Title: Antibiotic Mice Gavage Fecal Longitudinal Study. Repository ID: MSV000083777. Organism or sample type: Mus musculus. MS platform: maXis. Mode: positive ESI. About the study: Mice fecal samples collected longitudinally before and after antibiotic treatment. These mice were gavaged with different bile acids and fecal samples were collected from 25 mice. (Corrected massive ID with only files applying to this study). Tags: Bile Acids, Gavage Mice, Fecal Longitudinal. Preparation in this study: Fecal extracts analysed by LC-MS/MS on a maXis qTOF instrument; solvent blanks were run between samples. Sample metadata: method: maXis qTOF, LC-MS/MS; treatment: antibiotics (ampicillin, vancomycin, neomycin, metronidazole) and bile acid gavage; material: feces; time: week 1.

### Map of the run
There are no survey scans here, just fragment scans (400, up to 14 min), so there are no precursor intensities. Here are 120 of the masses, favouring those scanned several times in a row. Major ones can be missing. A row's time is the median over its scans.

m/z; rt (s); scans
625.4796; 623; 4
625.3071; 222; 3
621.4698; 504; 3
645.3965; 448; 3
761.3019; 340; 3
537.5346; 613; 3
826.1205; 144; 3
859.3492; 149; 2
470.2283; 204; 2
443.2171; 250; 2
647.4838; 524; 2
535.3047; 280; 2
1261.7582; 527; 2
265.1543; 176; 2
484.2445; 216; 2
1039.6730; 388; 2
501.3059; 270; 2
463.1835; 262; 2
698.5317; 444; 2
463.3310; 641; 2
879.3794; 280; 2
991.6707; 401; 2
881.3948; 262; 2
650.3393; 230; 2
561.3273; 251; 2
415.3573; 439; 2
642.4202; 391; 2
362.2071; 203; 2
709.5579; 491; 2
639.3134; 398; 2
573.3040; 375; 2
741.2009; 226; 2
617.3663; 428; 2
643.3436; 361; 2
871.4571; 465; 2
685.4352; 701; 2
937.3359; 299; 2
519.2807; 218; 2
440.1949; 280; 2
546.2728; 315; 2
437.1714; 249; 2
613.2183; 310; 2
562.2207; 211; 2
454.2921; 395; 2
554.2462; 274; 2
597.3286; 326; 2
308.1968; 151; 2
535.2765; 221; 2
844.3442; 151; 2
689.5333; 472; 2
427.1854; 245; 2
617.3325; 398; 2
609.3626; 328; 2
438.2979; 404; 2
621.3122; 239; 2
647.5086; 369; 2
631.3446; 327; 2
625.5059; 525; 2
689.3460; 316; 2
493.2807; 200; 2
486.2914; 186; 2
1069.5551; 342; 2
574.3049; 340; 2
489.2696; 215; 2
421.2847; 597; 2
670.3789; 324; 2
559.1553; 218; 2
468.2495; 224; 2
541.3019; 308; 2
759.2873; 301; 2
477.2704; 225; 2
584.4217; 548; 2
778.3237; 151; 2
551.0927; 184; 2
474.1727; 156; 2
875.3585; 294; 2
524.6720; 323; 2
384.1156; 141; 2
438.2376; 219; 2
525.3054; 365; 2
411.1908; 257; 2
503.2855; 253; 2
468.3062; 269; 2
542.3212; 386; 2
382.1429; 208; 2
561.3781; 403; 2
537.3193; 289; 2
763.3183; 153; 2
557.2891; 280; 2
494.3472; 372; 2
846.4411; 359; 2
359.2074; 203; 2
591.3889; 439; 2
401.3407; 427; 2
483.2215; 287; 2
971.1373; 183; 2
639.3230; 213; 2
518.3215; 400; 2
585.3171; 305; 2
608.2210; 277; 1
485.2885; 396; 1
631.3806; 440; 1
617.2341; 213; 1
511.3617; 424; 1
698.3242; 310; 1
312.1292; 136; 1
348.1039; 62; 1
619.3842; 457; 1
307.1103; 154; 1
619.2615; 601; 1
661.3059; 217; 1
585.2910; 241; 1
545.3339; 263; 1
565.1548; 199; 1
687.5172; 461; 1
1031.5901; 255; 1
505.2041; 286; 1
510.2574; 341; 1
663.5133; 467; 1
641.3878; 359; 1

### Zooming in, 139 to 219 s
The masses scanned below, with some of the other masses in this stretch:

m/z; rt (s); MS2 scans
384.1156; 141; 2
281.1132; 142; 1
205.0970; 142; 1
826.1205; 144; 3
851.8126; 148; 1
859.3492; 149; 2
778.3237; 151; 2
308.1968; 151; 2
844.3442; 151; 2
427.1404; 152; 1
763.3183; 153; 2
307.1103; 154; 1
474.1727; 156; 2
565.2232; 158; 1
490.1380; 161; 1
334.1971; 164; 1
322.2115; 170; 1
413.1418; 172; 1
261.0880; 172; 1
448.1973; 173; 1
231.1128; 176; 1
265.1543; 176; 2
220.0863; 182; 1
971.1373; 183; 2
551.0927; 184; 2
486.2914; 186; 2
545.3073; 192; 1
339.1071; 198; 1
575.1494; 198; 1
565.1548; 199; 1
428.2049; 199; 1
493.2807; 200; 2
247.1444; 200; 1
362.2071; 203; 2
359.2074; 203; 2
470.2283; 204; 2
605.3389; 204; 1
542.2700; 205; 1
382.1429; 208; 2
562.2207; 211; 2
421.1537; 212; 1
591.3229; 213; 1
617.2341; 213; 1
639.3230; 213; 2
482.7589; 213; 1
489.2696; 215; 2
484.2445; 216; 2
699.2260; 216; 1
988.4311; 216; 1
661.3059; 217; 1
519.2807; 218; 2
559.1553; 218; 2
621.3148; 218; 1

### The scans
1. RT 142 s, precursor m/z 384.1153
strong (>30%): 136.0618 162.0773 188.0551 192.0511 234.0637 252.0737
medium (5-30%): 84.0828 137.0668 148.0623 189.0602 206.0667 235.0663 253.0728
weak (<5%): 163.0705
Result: [M+H]+ of S-N6-succinyladenosine (C14H17N5O8); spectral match. O=C(O)CC(Nc1ncnc2c1ncn2C1OC(CO)C(O)C1O)C(=O)O. (Nucleosides, nucleotides, and analogues / Purine nucleosides).
Assigned peaks:
- 252.0737 C11H12N2O5+•
- 234.0637 C11H10N2O4+•
- 206.0667 C8H8N5O2+
- 192.0511 C7H6N5O2+
- 188.0551 C7H10NO5+
- 162.0773 C7H8N5+
- 148.0623 C6H6N5+
- 136.0618 C5H6N5+ protonated adenine

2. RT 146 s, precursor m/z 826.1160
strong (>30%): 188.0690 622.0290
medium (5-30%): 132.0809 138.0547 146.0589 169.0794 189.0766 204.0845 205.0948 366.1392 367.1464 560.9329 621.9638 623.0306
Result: By mass alone: 138.0547 C7H8NO2+, 132.0809 C9H10N+. Formula: undetermined. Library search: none.

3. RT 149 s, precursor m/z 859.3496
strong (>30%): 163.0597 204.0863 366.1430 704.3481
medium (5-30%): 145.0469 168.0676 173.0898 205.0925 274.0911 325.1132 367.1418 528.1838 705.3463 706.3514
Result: By mass alone: 163.0597 C6H11O5+. Possible markers: 163.0597 (hexose oxonium). Formula: undetermined. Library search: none.

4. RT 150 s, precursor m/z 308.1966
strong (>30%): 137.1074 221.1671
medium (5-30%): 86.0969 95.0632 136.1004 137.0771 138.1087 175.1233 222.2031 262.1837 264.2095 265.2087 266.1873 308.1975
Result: Ion C16H26N3O3+, likely [M+H]+ of C16H25N3O3; structure open. (p = 0.80).
Assigned peaks:
- 308.1975 C16H26N3O3+ precursor
- 175.1233 C11H15N2+
- 137.1074 C8H13N2+
- 86.0969 C5H12N+

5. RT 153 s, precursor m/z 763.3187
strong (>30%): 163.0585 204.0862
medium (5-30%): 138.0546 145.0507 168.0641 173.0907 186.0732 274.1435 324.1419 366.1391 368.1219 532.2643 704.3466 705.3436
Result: By mass alone: 145.0507 C7H5N4+, 138.0546 C7H8NO2+. Formula: undetermined. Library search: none.

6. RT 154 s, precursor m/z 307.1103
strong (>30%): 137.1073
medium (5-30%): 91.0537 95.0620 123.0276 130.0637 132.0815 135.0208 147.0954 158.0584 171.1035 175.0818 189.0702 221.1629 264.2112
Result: By mass alone: 137.1073 C8H13N2+, 91.0537 C7H7+. Formula: undetermined. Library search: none.

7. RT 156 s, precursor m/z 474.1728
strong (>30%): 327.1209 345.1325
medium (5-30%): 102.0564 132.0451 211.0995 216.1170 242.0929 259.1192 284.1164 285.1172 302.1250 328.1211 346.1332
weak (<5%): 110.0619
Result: [M+H]+ of C20H23N7O7, probably Folinic acid, Nc1nc(=O)c2c([nH]1)NCC(CNc1ccc(C(=O)NC(CCC(=O)O)C(=O)O)cc1)N2C=O. (p = 0.72). Likely class: Carboxylic acids and derivatives.
Assigned peaks:
- 327.1209 C17H17N3O4+•
- 302.1250 C14H16N5O3+
- 259.1192 C13H15N4O2+
- 132.0451 C8H6NO+
Ranked candidates for C20H23N7O7 [M+H]+:
- Folinic acid, Nc1nc(=O)c2c([nH]1)NCC(CNc1ccc(C(=O)NC(CCC(=O)O)C(=O)O)cc1)N2C=O, p=72%
- CN1C(=O)c2nc(N)nc(=O)n2CC1CNc1ccc(C(=O)NC(CCC(=O)O)C(=O)O)cc1, p=5%
- 10-Formyltetrahydrofolate, Nc1nc2c(c(=O)[nH]1)NC(CN(C=O)c1ccc(C(=O)NC(CCC(=O)O)C(=O)O)cc1)CN2, p=3%
- something else, p=20%

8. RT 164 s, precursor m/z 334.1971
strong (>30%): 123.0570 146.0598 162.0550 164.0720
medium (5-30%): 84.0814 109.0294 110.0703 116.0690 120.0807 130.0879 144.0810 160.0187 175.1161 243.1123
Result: By mass alone: 120.0807 C8H10N+. Formula: undetermined. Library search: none.

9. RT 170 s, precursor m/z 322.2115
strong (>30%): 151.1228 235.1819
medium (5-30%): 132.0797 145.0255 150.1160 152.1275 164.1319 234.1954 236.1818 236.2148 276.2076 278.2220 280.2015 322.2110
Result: Precursor loses C2H2O to 280.2015, CO2 to 278.2220. By mass alone: 151.1228 C9H15N2+. Formula: undetermined. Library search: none.

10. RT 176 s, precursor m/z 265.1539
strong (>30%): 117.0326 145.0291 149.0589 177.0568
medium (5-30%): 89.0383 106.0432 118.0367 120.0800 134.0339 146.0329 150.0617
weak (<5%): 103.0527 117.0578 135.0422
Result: Ion C14H21N2O3+, likely [M+H]+ of C14H20N2O3; structure open. A better scan would help confirm this. (p = 0.76).
Assigned peaks:
- 149.0589 C9H9O2+
- 145.0291 C9H5O2+
- 120.0800 C8H10N+
- 117.0326 C8H5O+
- 89.0383 C7H5+

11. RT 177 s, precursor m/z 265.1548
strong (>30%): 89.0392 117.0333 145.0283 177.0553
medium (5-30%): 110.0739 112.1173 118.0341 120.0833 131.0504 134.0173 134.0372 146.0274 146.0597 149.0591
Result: Ion C14H21N2O3+, likely [M+H]+ of C14H20N2O3; structure open. A better scan would help confirm this. (p = 0.76).
Assigned peaks:
- 149.0591 C9H9O2+
- 146.0597 C9H8NO+
- 145.0283 C9H5O2+
- 117.0333 C8H5O+
- 89.0392 C7H5+

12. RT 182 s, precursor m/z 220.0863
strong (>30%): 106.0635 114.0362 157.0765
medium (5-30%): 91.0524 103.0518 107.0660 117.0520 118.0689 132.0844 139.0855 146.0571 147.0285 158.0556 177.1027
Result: Formula: undetermined. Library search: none.

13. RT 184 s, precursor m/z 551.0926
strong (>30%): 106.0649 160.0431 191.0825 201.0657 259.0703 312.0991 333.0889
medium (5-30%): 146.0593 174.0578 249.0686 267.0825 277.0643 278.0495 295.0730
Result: By mass alone: 146.0593 C9H8NO+, 106.0649 C7H8N+. Formula: undetermined. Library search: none.

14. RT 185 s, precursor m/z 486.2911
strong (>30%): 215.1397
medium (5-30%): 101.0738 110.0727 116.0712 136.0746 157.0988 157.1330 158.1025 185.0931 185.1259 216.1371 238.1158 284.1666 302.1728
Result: Ion formula probably C22H40N5O7+. A better scan would help confirm this.

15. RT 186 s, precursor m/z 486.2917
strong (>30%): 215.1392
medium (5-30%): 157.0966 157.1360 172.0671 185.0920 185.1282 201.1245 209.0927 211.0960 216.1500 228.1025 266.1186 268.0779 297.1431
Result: Ion formula probably C22H40N5O7+. (p = 0.61).
Assigned peaks:
- 297.1431 C14H21N2O5+
- 228.1025 C14H14NO2+
- 216.1500 C13H18N3+
- 215.1392 C10H19N2O3+
- 211.0960 C11H15O4+
- 209.0927 C10H13N2O3+
- 185.1282 C9H17N2O2+
- 185.0920 C8H13N2O3+
- 157.0966 C7H13N2O2+

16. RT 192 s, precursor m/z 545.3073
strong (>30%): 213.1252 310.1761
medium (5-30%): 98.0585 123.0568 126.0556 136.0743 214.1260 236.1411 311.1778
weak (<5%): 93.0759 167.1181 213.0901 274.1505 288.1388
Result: Ion C27H41N6O6+, likely [M+H]+ of C27H40N6O6; structure open. (p = 0.74).
Assigned peaks:
- 310.1761 C15H24N3O4+
- 288.1388 C20H18NO+
- 274.1505 C10H20N5O4+
- 236.1411 C14H20O3+•
- 213.1252 C13H15N3+•
- 167.1181 C9H15N2O+
- 126.0556 C6H8NO2+

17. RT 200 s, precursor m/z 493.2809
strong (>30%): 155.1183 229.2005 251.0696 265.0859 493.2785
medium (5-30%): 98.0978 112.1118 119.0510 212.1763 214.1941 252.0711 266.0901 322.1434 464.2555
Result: Ion C28H37N4O4+, likely [M+H]+ of C28H36N4O4; structure open. (p = 0.92).
Assigned peaks:
- 493.2785 C28H37N4O4+ precursor
- 322.1434 C20H20NO3+
- 265.0859 C17H13O3+
- 251.0696 C16H11O3+
- 155.1183 C8H15N2O+
- 112.1118 C7H14N+
Ranked candidates for C28H36N4O4 [M+H]+:
- O=C1C2c3cc(ccc3OC2c2ccc(O)cc2)C2CC(O)=NCCCN1CCCCNCCCN2, p=27%
- O=C1CC2NCCCNCCCCN(CCCN1)C(=O)C=Cc1ccc(O)c(c1)Oc1ccc2cc1, p=15%
- O=C1CC2NCCCNCCCCN(CCCN1)C(=O)C1c3c(cccc32)OC1c1ccc(O)cc1, p=14%
- something else, p=44%

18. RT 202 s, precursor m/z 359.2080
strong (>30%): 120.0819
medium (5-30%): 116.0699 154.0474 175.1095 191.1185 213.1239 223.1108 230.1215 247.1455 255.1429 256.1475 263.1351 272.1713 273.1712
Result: By mass alone: 116.0699 C5H10NO2+. Formula: undetermined. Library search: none.

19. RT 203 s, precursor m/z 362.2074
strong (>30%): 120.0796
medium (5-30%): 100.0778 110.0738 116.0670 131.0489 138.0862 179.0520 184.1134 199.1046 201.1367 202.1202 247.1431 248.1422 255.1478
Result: Ion formula probably C19H28N3O4+. (p = 0.54).
Assigned peaks:
- 255.1478 C16H19N2O+
- 248.1422 C18H18N+
- 247.1431 C14H19N2O2+
- 138.0862 C3H12N3O3+
- 131.0489 C9H7O+
- 120.0796 C8H10N+
Ranked candidates for C19H27N3O4 [M+H]+:
- Phe-Val-Pro, CC(C)C(NC(=O)C(N)Cc1ccccc1)C(=O)N1CCCC1C(=O)O, p=34%
- Val-Phe-Pro, CC(C)C(N)C(=O)NC(Cc1ccccc1)C(=O)N1CCCC1C(=O)O, p=9%
- something else, p=57%

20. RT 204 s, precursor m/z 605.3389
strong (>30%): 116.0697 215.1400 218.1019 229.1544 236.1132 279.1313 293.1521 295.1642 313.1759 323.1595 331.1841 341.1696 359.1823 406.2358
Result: Ion C27H49N4O11+, likely [M+H]+ of C27H48N4O11; structure open. (p = 0.90). Likely class: Carboxylic acids and derivatives.
Assigned peaks:
- 341.1696 C16H25N2O6+
- 323.1595 C16H23N2O5+
- 313.1759 C15H25N2O5+
- 295.1642 C15H23N2O4+
- 236.1132 C9H18NO6+
- 229.1544 C11H21N2O3+
- 218.1019 C9H16NO5+
- 116.0697 C5H10NO2+

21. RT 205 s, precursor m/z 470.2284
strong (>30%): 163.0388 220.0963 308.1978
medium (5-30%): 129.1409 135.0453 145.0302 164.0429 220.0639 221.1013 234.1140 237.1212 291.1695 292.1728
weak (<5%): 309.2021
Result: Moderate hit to Di-caffeoyl-spermidine, O=C(C=Cc1ccc(O)c(O)c1)NCCCCNCCCNC(=O)C=Cc1ccc(O)c(O)c1; C25H31N3O6 as [M+H]+. The formula is firmer than the structure.
Assigned peaks:
- 308.1978 C18H28O4+•
- 291.1695 C16H23N2O3+
- 220.0963 C12H14NO3+
- 163.0388 C9H7O3+

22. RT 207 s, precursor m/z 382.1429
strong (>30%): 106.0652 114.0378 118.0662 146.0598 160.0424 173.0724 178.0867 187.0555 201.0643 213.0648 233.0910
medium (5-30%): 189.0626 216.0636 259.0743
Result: By mass alone: 106.0652 C7H8N+. Formula: undetermined. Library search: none.

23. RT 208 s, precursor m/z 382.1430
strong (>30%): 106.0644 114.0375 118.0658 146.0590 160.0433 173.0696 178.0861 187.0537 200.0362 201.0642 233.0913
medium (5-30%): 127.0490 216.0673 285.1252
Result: Formula: undetermined. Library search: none.

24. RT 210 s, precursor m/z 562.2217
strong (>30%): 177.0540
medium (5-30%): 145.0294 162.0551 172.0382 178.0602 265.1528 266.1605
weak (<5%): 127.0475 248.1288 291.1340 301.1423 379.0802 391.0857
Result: Ion C27H36N3O8S+, likely [M+H]+ of C27H35N3O8S; structure open. (p = 0.80). Likely class: Cinnamic acids and derivatives.
Assigned peaks:
- 291.1340 C15H19N2O4+
- 177.0540 C10H9O3+
- 162.0551 C9H8NO2+
Ranked candidates for C27H35N3O8S [M+H]+:
- COc1cc(C=CC(=O)NCCCCNC(=O)CC(SCC(N)C(=O)O)c2ccc(O)c(OC)c2)ccc1O (in silico), p=17%
- something else, p=83%

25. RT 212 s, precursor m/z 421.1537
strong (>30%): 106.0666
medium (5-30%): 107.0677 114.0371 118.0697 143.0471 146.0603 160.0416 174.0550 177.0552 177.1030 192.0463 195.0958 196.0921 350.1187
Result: Ion C19H25N4O5S+, likely [M+H]+ of C19H24N4O5S; structure open.

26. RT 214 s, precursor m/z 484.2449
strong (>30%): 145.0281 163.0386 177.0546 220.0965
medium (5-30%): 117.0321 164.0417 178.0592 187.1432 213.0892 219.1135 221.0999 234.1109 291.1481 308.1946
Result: [M+H]+ of C26H33N3O6: Caffeoyl,feruloyl-spermidine, COc1cc(C=CC(=O)NCCCCNCCCNC(=O)C=Cc2ccc(O)c(O)c2)ccc1O, or an isomer much like it. (p = 0.92).
Assigned peaks:
- 291.1481 C19H19N2O+
- 220.0965 C12H14NO3+
- 187.1432 C9H19N2O2+
- 177.0546 C10H9O3+
- 163.0386 C9H7O3+
- 145.0281 C9H5O2+
Ranked candidates for C26H33N3O6 [M+H]+:
- Caffeoyl,feruloyl-spermidine, COc1cc(C=CC(=O)NCCCCNCCCNC(=O)C=Cc2ccc(O)c(O)c2)ccc1O, p=18%
- COc1cc(C=CC(=O)N(CCCCN)CCCNC(=O)C=Cc2ccc(O)c(O)c2)ccc1O (in silico), p=3%
- something else, p=79%

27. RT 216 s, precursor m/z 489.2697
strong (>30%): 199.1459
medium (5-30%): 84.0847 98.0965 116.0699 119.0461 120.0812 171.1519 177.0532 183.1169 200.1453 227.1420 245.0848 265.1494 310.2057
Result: The ion is C25H37N4O6+. A better scan would help confirm this.

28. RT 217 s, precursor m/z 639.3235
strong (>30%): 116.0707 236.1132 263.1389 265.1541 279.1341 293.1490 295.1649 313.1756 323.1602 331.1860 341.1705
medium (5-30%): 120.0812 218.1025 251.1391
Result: Ion formula probably C30H47N4O11+. (p = 0.64).
Assigned peaks:
- 341.1705 C16H25N2O6+
- 331.1860 C15H27N2O6+
- 323.1602 C16H23N2O5+
- 313.1756 C15H25N2O5+
- 295.1649 C15H23N2O4+
- 293.1490 C15H21N2O4+
- 279.1341 C14H19N2O4+
- 265.1541 C14H21N2O3+
- 263.1389 C14H19N2O3+
- 251.1391 C13H19N2O3+
- 236.1132 C9H18NO6+
- 218.1025 C9H16NO5+
- 120.0812 C8H10N+
- 116.0707 C5H10NO2+
Ranked candidates for C30H46N4O11 [M+H]+:
- CC(C)CC(NC(=O)C(NCC(=O)C(O)C(O)C(O)CO)C(C)O)C(=O)NC(Cc1ccccc1)C(=O)N1CCCC1C(=O)O (in silico), p=14%
- something else, p=86%

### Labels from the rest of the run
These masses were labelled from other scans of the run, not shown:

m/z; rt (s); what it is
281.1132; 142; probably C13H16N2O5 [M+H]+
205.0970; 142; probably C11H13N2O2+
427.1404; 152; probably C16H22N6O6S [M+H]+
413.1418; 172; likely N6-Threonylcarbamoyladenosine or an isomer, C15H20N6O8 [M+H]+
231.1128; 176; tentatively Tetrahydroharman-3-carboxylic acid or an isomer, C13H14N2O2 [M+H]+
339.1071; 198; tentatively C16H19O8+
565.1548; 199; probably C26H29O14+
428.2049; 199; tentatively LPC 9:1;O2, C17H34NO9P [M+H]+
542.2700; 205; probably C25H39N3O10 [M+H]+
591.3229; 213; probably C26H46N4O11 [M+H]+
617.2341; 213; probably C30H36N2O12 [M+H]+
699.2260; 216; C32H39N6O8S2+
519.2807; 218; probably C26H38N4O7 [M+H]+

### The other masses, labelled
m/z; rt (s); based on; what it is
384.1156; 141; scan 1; putatively S-N6-succinyladenosine, C14H17N5O8 [M+H]+
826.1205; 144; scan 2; not assigned
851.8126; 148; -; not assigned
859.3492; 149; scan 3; not assigned
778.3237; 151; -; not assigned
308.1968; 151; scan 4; probably C16H25N3O3 [M+H]+
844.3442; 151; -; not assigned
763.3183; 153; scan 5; not assigned
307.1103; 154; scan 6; not assigned
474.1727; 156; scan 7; likely Folinic acid, C20H23N7O7 [M+H]+
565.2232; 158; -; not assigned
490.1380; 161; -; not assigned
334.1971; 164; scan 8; not assigned
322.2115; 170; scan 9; not assigned
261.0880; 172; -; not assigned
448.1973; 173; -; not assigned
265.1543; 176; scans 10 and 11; probably C14H20N2O3 [M+H]+
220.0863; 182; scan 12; not assigned
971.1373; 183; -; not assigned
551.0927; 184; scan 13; not assigned
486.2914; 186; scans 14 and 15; tentatively C22H40N5O7+
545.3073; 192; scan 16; probably C27H40N6O6 [M+H]+
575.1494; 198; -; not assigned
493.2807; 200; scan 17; probably C28H36N4O4 [M+H]+
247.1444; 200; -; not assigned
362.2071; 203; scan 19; tentatively C19H28N3O4+
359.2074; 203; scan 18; not assigned
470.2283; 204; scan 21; tentatively Di-caffeoyl-spermidine or an isomer, C25H31N3O6 [M+H]+
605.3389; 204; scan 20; probably C27H48N4O11 [M+H]+
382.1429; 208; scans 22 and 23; not assigned
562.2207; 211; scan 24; probably C27H35N3O8S [M+H]+
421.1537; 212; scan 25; probably C19H24N4O5S [M+H]+
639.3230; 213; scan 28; tentatively C30H47N4O11+
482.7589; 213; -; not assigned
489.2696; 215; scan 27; probably C25H37N4O6+
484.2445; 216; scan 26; Caffeoyl,feruloyl-spermidine or an isomer, C26H33N3O6 [M+H]+
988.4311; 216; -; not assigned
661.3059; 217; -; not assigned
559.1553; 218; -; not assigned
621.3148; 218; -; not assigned